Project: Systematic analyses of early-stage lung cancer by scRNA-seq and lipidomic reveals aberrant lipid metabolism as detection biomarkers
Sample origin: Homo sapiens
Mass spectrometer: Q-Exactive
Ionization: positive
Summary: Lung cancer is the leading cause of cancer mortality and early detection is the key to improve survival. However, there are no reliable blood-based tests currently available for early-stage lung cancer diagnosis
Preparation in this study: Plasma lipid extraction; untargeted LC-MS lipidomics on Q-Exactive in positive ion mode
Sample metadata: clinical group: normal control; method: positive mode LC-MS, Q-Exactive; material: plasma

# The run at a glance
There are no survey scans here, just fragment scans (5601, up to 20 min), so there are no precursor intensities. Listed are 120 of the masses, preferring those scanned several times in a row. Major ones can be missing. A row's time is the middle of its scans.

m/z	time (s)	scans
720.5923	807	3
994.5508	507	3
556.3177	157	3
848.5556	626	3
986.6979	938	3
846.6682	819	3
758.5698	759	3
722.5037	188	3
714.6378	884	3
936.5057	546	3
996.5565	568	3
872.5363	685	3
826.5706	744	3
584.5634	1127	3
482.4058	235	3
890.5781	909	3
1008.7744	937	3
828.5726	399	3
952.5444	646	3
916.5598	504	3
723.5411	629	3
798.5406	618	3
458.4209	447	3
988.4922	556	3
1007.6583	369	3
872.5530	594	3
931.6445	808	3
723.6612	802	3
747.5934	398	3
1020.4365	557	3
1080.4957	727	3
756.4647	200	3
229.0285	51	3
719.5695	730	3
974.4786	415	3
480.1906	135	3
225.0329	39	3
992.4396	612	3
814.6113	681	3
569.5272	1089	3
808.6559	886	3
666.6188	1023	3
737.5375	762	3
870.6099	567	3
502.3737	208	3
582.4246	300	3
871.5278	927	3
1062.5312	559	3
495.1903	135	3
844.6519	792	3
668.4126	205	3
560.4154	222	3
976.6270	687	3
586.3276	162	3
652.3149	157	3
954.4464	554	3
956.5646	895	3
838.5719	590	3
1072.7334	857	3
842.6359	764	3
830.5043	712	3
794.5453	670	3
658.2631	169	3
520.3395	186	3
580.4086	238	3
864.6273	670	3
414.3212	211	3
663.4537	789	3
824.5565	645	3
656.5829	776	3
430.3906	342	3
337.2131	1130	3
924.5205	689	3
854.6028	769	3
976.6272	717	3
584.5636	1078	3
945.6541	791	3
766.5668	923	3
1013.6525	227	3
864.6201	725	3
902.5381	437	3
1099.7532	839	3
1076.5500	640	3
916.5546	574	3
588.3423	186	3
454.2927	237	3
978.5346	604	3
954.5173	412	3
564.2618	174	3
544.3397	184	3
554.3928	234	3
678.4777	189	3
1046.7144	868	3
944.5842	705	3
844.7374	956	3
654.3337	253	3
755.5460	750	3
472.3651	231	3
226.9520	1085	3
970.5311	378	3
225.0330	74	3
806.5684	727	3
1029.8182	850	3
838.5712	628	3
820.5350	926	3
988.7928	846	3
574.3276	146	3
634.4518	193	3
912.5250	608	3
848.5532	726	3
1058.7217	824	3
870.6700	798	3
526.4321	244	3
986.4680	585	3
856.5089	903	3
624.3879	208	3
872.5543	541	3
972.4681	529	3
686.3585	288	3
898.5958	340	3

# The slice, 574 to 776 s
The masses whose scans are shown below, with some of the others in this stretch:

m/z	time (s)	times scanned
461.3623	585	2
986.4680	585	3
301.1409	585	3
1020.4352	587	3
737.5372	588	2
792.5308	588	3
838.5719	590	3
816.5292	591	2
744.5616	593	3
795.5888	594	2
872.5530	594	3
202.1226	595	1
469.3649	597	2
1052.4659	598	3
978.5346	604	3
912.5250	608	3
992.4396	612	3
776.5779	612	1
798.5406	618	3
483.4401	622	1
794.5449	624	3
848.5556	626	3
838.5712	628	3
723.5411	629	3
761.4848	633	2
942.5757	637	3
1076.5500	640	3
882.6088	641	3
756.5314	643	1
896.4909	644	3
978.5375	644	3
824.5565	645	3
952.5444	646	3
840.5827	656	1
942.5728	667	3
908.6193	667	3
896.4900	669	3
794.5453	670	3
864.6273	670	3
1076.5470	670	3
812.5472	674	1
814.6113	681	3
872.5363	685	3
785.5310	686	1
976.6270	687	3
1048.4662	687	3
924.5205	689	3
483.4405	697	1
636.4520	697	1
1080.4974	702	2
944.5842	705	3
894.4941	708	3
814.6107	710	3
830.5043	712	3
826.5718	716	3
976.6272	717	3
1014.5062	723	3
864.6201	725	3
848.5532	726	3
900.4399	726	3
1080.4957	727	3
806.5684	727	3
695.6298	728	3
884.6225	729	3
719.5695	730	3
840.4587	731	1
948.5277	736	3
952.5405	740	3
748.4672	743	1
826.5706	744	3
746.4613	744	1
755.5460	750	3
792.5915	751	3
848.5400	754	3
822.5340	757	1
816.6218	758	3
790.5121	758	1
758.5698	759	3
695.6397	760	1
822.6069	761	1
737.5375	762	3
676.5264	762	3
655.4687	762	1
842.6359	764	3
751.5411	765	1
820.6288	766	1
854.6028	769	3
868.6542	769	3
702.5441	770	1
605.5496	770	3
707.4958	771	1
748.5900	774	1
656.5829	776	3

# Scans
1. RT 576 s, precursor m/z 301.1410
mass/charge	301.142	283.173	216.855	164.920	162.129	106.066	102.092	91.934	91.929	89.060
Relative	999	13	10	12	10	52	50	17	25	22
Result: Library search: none. Formula: undetermined. By mass alone: 106.066 C7H8N+, 89.060 C4H9O2+. Commonly read as 89.060 (polyethylene glycol unit), though other structures fit.

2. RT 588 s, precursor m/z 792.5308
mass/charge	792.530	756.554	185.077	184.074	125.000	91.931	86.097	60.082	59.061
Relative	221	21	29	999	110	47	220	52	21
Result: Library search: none. Formula: undetermined. By mass alone: 86.097 C5H12N+, 60.082 C3H10N+.

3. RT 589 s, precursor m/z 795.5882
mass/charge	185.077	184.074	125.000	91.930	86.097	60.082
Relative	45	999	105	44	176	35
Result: Likely the lipid PC 33:1;O2 (C41H80NO10P, [M+NH4]+).
Peak assignments: 86.097 C5H12N+; 125.000 C2H6O4P+

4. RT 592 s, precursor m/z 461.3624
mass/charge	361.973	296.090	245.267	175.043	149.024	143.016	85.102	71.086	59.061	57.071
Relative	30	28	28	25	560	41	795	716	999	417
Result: Ion formula C29H49O4+; adduct and structure open. Class: Benzene and substituted derivatives.
Peak assignments: 57.071 C4H9+; 71.086 C5H11+; 85.102 C6H13+; 149.024 C8H5O3+

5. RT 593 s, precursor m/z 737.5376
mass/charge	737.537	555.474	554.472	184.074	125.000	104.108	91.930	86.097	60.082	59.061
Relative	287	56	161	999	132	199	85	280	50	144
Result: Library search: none. Formula: undetermined. By mass alone: 104.108 C5H14NO+, 86.097 C5H12N+, 60.082 C3H10N+, 59.061 C2H7N2+. Commonly read as 104.108 (choline), though other structures fit.

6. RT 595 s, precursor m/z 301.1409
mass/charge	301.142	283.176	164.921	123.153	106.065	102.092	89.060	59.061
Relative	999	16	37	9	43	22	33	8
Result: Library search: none. Formula: undetermined. By mass alone: 106.065 C7H8N+, 89.060 C4H9O2+, 59.061 C2H7N2+. Commonly read as 89.060 (polyethylene glycol unit), though other structures fit.

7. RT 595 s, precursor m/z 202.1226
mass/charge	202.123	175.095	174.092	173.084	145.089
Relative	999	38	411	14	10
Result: [M+H]+ of C13H15NO; best candidate, uncertain: 6-ethoxy-2,4-dimethylquinoline, CCOc1ccc2nc(C)cc(C)c2c1.
Peak assignments: 174.092 C11H12NO+ (loss of C2H4); 202.123 C13H16NO+ (precursor)
Chance of each structure for C13H15NO [M+H]+: 6-ethoxy-2,4-dimethylquinoline, CCOc1ccc2nc(C)cc(C)c2c1: 0.67; none of these: 0.33

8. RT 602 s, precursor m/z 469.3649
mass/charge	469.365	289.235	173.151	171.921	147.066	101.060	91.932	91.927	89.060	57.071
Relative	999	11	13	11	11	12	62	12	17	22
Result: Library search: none. Formula: undetermined. By mass alone: 89.060 C4H9O2+, 57.071 C4H9+. Commonly read as 89.060 (polyethylene glycol unit), though other structures fit.

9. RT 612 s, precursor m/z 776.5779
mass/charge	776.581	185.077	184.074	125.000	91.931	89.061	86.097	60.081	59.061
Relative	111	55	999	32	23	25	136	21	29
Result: C42H83NO9P+; most likely C42H82NO9P as [M+H]+. No structure assigned. Class: Glycerophospholipids.
Peak assignments: 86.097 C5H12N+; 776.581 C42H83NO9P+ (precursor)

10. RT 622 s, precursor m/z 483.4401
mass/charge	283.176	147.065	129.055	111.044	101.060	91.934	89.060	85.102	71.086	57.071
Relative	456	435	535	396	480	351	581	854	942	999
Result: C30H59O4+; most likely C30H58O4 as [M+H]+. No structure assigned. Class: Fatty Acyls.
Peak assignments: 57.071 C4H9+; 71.086 C5H11+; 85.102 C6H13+; 101.060 C5H9O2+; 111.044 C6H7O2+; 129.055 C6H9O3+; 147.065 C6H11O4+
Chance of each structure for C30H58O4 [M+H]+: bis(10-methylundecyl) hexanedioate, CC(C)CCCCCCCCCOC(=O)CCCCC(=O)OCCCCCCCCCC(C)C: 0.07; didodecyl hexanedioate, CCCCCCCCCCCCOC(=O)CCCCC(=O)OCCCCCCCCCCCC: 0.04; none of these: 0.89

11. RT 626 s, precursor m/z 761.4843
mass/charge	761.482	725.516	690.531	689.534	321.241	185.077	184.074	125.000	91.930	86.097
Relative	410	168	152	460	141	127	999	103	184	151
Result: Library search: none. Formula: undetermined. By mass alone: 86.097 C5H12N+.

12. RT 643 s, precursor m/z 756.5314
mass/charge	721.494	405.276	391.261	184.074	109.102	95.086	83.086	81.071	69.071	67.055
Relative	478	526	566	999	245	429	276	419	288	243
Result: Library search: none. Formula: undetermined. Precursor loses H2O + NH3 to 721.494. By mass alone: 109.102 C8H13+, 95.086 C7H11+, 83.086 C6H11+, 81.071 C6H9+, 69.071 C5H9+, 67.055 C5H7+.

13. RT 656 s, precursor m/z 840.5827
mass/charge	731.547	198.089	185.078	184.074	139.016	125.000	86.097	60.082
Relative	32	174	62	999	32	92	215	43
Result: Ion formula probably C45H83N3O9P+.
Peak assignments: 60.082 C3H10N+; 86.097 C5H12N+; 125.000 C2H6O4P+

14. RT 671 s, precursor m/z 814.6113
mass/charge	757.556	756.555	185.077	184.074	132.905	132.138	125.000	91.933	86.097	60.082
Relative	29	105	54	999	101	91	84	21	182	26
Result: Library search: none. Formula: undetermined. By mass alone: 132.138 C7H18NO+, 86.097 C5H12N+.

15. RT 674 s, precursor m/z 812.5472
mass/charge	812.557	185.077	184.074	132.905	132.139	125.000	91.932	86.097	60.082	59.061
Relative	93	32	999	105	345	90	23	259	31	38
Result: Ion formula probably C44H79NO10P+. Class: Glycerophospholipids. A better scan would help confirm this.
Peak assignments: 86.097 C5H12N+; 125.000 C2H6O4P+; 132.139 C7H18NO+; 812.557 C44H79NO10P+ (precursor)

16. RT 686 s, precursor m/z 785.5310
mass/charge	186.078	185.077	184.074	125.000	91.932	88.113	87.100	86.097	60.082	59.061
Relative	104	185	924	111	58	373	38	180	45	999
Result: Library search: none. Formula: undetermined. By mass alone: 88.113 C5H14N+, 86.097 C5H12N+, 59.061 C2H7N2+.

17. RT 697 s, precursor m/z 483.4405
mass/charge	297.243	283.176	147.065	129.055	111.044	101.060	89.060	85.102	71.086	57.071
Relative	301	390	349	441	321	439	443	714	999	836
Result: C30H59O4+; most likely C30H58O4 as [M+H]+. No structure assigned. Class: Fatty Acyls.
Peak assignments: 57.071 C4H9+; 71.086 C5H11+; 85.102 C6H13+; 101.060 C5H9O2+; 111.044 C6H7O2+; 129.055 C6H9O3+; 147.065 C6H11O4+; 297.243 C18H33O3+
Chance of each structure for C30H58O4 [M+H]+: bis(10-methylundecyl) hexanedioate, CC(C)CCCCCCCCCOC(=O)CCCCC(=O)OCCCCCCCCCC(C)C: 0.07; didodecyl hexanedioate, CCCCCCCCCCCCOC(=O)CCCCC(=O)OCCCCCCCCCCCC: 0.04; none of these: 0.89

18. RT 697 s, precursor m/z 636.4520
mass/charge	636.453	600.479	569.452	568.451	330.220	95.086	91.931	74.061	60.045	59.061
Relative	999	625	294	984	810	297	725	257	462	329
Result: Ion formula probably C35H68Cl2NO4+.
Peak assignments: 60.045 C2H6NO+; 74.061 C3H8NO+; 95.086 C7H11+; 330.220 C18H33ClNO2+; 568.451 C34H63ClNO3+; 600.479 C35H67ClNO4+ (loss of HCl); 636.453 C35H68Cl2NO4+ (precursor)

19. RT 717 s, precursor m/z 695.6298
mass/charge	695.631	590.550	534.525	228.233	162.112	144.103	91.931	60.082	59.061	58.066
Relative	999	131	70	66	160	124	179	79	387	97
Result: Ion formula probably C42H83N2O5+. A better scan would help confirm this.
Peak assignments: 58.066 C3H8N+; 59.061 C2H7N2+; 60.082 C3H10N+; 144.103 C7H14NO2+; 162.112 C7H16NO3+; 228.233 C14H30NO+; 534.525 C35H68NO2+; 590.550 C38H72NO3+; 695.631 C42H83N2O5+ (precursor)

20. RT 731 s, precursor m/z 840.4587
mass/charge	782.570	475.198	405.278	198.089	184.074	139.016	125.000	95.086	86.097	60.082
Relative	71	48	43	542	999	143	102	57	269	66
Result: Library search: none. Formula: undetermined. By mass alone: 95.086 C7H11+, 86.097 C5H12N+, 60.082 C3H10N+.

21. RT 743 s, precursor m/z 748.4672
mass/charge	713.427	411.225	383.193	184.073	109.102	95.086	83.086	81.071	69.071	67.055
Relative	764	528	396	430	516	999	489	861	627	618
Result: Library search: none. Formula: undetermined. By mass alone: 109.102 C8H13+, 95.086 C7H11+, 83.086 C6H11+, 81.071 C6H9+, 69.071 C5H9+, 67.055 C5H7+.

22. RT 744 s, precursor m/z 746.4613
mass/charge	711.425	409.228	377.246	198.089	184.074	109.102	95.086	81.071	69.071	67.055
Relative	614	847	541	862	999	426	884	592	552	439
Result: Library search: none. Candidate ion formulas, none certain: C38H69NO11P+ 0.09. Precursor loses H2O + NH3 to 711.425. By mass alone: 109.102 C8H13+, 95.086 C7H11+, 81.071 C6H9+, 69.071 C5H9+, 67.055 C5H7+.

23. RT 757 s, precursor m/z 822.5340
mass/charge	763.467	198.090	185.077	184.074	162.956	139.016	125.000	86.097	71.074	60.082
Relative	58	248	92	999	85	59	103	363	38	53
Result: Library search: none. Formula: undetermined. By mass alone: 86.097 C5H12N+, 60.082 C3H10N+.

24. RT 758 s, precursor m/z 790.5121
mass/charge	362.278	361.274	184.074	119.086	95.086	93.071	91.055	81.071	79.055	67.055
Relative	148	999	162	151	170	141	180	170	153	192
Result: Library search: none. Formula: undetermined. By mass alone: 119.086 C9H11+, 95.086 C7H11+, 93.071 C7H9+, 91.055 C7H7+, 81.071 C6H9+, 79.055 C6H7+, 67.055 C5H7+. Commonly read as 91.055 (benzyl or tropylium), though other structures fit.

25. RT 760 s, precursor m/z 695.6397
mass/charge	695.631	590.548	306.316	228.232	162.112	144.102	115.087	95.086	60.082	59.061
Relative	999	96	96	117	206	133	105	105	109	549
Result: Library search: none. Formula: undetermined. By mass alone: 115.087 C5H11N2O+, 95.086 C7H11+, 60.082 C3H10N+, 59.061 C2H7N2+.

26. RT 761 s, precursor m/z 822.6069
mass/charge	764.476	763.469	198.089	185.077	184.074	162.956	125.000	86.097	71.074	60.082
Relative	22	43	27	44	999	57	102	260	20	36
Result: Ion formula probably C47H85NO8P+.
Peak assignments: 86.097 C5H12N+; 125.000 C2H6O4P+

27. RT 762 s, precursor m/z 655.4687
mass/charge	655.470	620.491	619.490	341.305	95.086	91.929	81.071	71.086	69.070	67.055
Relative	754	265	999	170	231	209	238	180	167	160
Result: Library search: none. Formula: undetermined. By mass alone: 95.086 C7H11+, 81.071 C6H9+, 71.086 C5H11+, 69.070 C5H9+, 67.055 C5H7+.

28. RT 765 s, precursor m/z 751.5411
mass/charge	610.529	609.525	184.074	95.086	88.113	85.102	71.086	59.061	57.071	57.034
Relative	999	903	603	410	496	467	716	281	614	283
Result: Ion formula probably C43H77NO7P+. The selected precursor is its M+1 isotope peak.

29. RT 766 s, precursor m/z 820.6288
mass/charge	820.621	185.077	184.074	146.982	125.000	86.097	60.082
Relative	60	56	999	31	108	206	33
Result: Ion formula probably C45H88N3NaO6P+. This ion alone may not settle the call.
Peak assignments: 86.097 C5H12N+

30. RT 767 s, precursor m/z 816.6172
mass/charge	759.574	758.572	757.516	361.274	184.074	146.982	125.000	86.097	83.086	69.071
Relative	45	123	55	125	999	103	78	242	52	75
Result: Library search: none. Formula: undetermined. By mass alone: 86.097 C5H12N+, 83.086 C6H11+, 69.071 C5H9+.

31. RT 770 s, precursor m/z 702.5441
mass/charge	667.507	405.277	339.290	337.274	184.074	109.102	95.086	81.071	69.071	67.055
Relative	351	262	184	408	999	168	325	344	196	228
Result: Ion formula probably C39H77NO7P+. A better scan would help confirm this.
Peak assignments: 67.055 C5H7+; 69.071 C5H9+; 81.071 C6H9+; 95.086 C7H11+; 109.102 C8H13+; 337.274 C21H37O3+; 339.290 C21H39O3+; 405.277 C21H42O5P+; 667.507 C39H72O6P+ (loss of H2O + NH3)

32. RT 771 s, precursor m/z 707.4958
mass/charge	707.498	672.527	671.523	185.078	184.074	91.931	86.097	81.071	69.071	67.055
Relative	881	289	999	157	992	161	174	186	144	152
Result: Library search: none. Formula: undetermined. Precursor loses HCl to 671.523. By mass alone: 86.097 C5H12N+, 81.071 C6H9+, 69.071 C5H9+, 67.055 C5H7+.

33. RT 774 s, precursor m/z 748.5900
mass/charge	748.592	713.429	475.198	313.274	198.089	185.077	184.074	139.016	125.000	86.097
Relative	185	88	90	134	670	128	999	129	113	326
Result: Tentatively the lipid PC 33:0 (C41H82NO8P, [M+H]+). A better scan would help confirm this.
Peak assignments: 86.097 C5H12N+; 125.000 C2H6O4P+; 139.016 C3H8O4P+; 198.089 C6H17NO4P+; 313.274 C19H37O3+; 748.592 C41H83NO8P+ (precursor)

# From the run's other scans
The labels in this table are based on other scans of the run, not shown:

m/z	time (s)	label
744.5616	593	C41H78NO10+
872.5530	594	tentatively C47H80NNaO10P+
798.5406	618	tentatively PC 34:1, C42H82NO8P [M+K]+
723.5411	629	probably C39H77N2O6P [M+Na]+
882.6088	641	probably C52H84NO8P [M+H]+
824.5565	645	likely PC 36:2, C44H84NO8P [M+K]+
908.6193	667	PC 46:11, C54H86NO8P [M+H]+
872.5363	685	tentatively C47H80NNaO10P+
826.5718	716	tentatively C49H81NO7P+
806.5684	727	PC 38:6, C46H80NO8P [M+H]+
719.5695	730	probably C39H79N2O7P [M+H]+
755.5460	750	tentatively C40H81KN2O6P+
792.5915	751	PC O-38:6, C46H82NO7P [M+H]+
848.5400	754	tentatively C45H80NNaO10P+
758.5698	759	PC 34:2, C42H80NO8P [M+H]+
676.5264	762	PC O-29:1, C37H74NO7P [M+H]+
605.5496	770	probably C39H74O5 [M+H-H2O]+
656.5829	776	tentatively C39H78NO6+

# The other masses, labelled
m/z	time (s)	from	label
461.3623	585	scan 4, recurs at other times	C29H49O4+ (perhaps background, or a peak's tail)
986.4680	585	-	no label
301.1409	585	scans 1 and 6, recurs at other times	no label (perhaps background, or a peak's tail)
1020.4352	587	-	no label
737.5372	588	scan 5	no label
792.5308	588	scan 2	no label
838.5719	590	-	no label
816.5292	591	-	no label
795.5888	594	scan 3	likely PC 33:1;O2, C41H80NO10P [M+NH4]+
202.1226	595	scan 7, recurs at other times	tentatively 6-ethoxy-2,4-dimethylquinoline, C13H15NO [M+H]+ (perhaps background, or a peak's tail)
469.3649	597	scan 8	no label
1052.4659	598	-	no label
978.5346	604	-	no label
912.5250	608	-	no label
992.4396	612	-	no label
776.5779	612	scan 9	probably C42H82NO9P [M+H]+
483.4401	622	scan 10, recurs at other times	probably C30H58O4 [M+H]+ (perhaps background, or a peak's tail)
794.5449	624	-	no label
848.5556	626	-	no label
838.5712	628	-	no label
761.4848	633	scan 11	no label
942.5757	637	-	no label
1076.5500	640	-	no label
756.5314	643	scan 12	no label
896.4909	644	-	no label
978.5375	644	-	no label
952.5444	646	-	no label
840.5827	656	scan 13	tentatively C45H83N3O9P+
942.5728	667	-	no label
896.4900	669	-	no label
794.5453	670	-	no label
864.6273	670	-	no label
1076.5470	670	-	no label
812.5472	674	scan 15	tentatively C44H79NO10P+
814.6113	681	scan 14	no label
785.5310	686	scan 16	no label
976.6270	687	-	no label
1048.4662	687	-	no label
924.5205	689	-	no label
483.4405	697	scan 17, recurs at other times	probably C30H58O4 [M+H]+ (perhaps background, or a peak's tail)
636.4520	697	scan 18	tentatively C35H68Cl2NO4+
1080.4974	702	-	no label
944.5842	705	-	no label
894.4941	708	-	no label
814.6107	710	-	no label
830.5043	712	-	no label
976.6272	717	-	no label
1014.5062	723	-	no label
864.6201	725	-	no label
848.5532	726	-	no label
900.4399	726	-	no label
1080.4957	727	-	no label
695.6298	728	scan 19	tentatively C42H83N2O5+
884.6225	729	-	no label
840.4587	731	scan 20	no label
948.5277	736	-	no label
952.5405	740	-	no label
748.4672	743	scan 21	no label
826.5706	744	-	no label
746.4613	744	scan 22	no label
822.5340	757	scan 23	no label
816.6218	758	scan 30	no label
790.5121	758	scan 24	no label
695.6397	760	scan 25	no label
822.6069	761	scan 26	tentatively C47H85NO8P+
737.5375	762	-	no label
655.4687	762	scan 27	no label
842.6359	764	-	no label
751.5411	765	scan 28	perhaps an isotope peak of C43H77NO7P+
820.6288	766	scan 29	tentatively C45H88N3NaO6P+
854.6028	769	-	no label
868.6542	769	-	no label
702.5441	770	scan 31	tentatively C39H77NO7P+
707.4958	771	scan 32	no label
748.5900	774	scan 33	tentatively PC 33:0, C41H82NO8P [M+H]+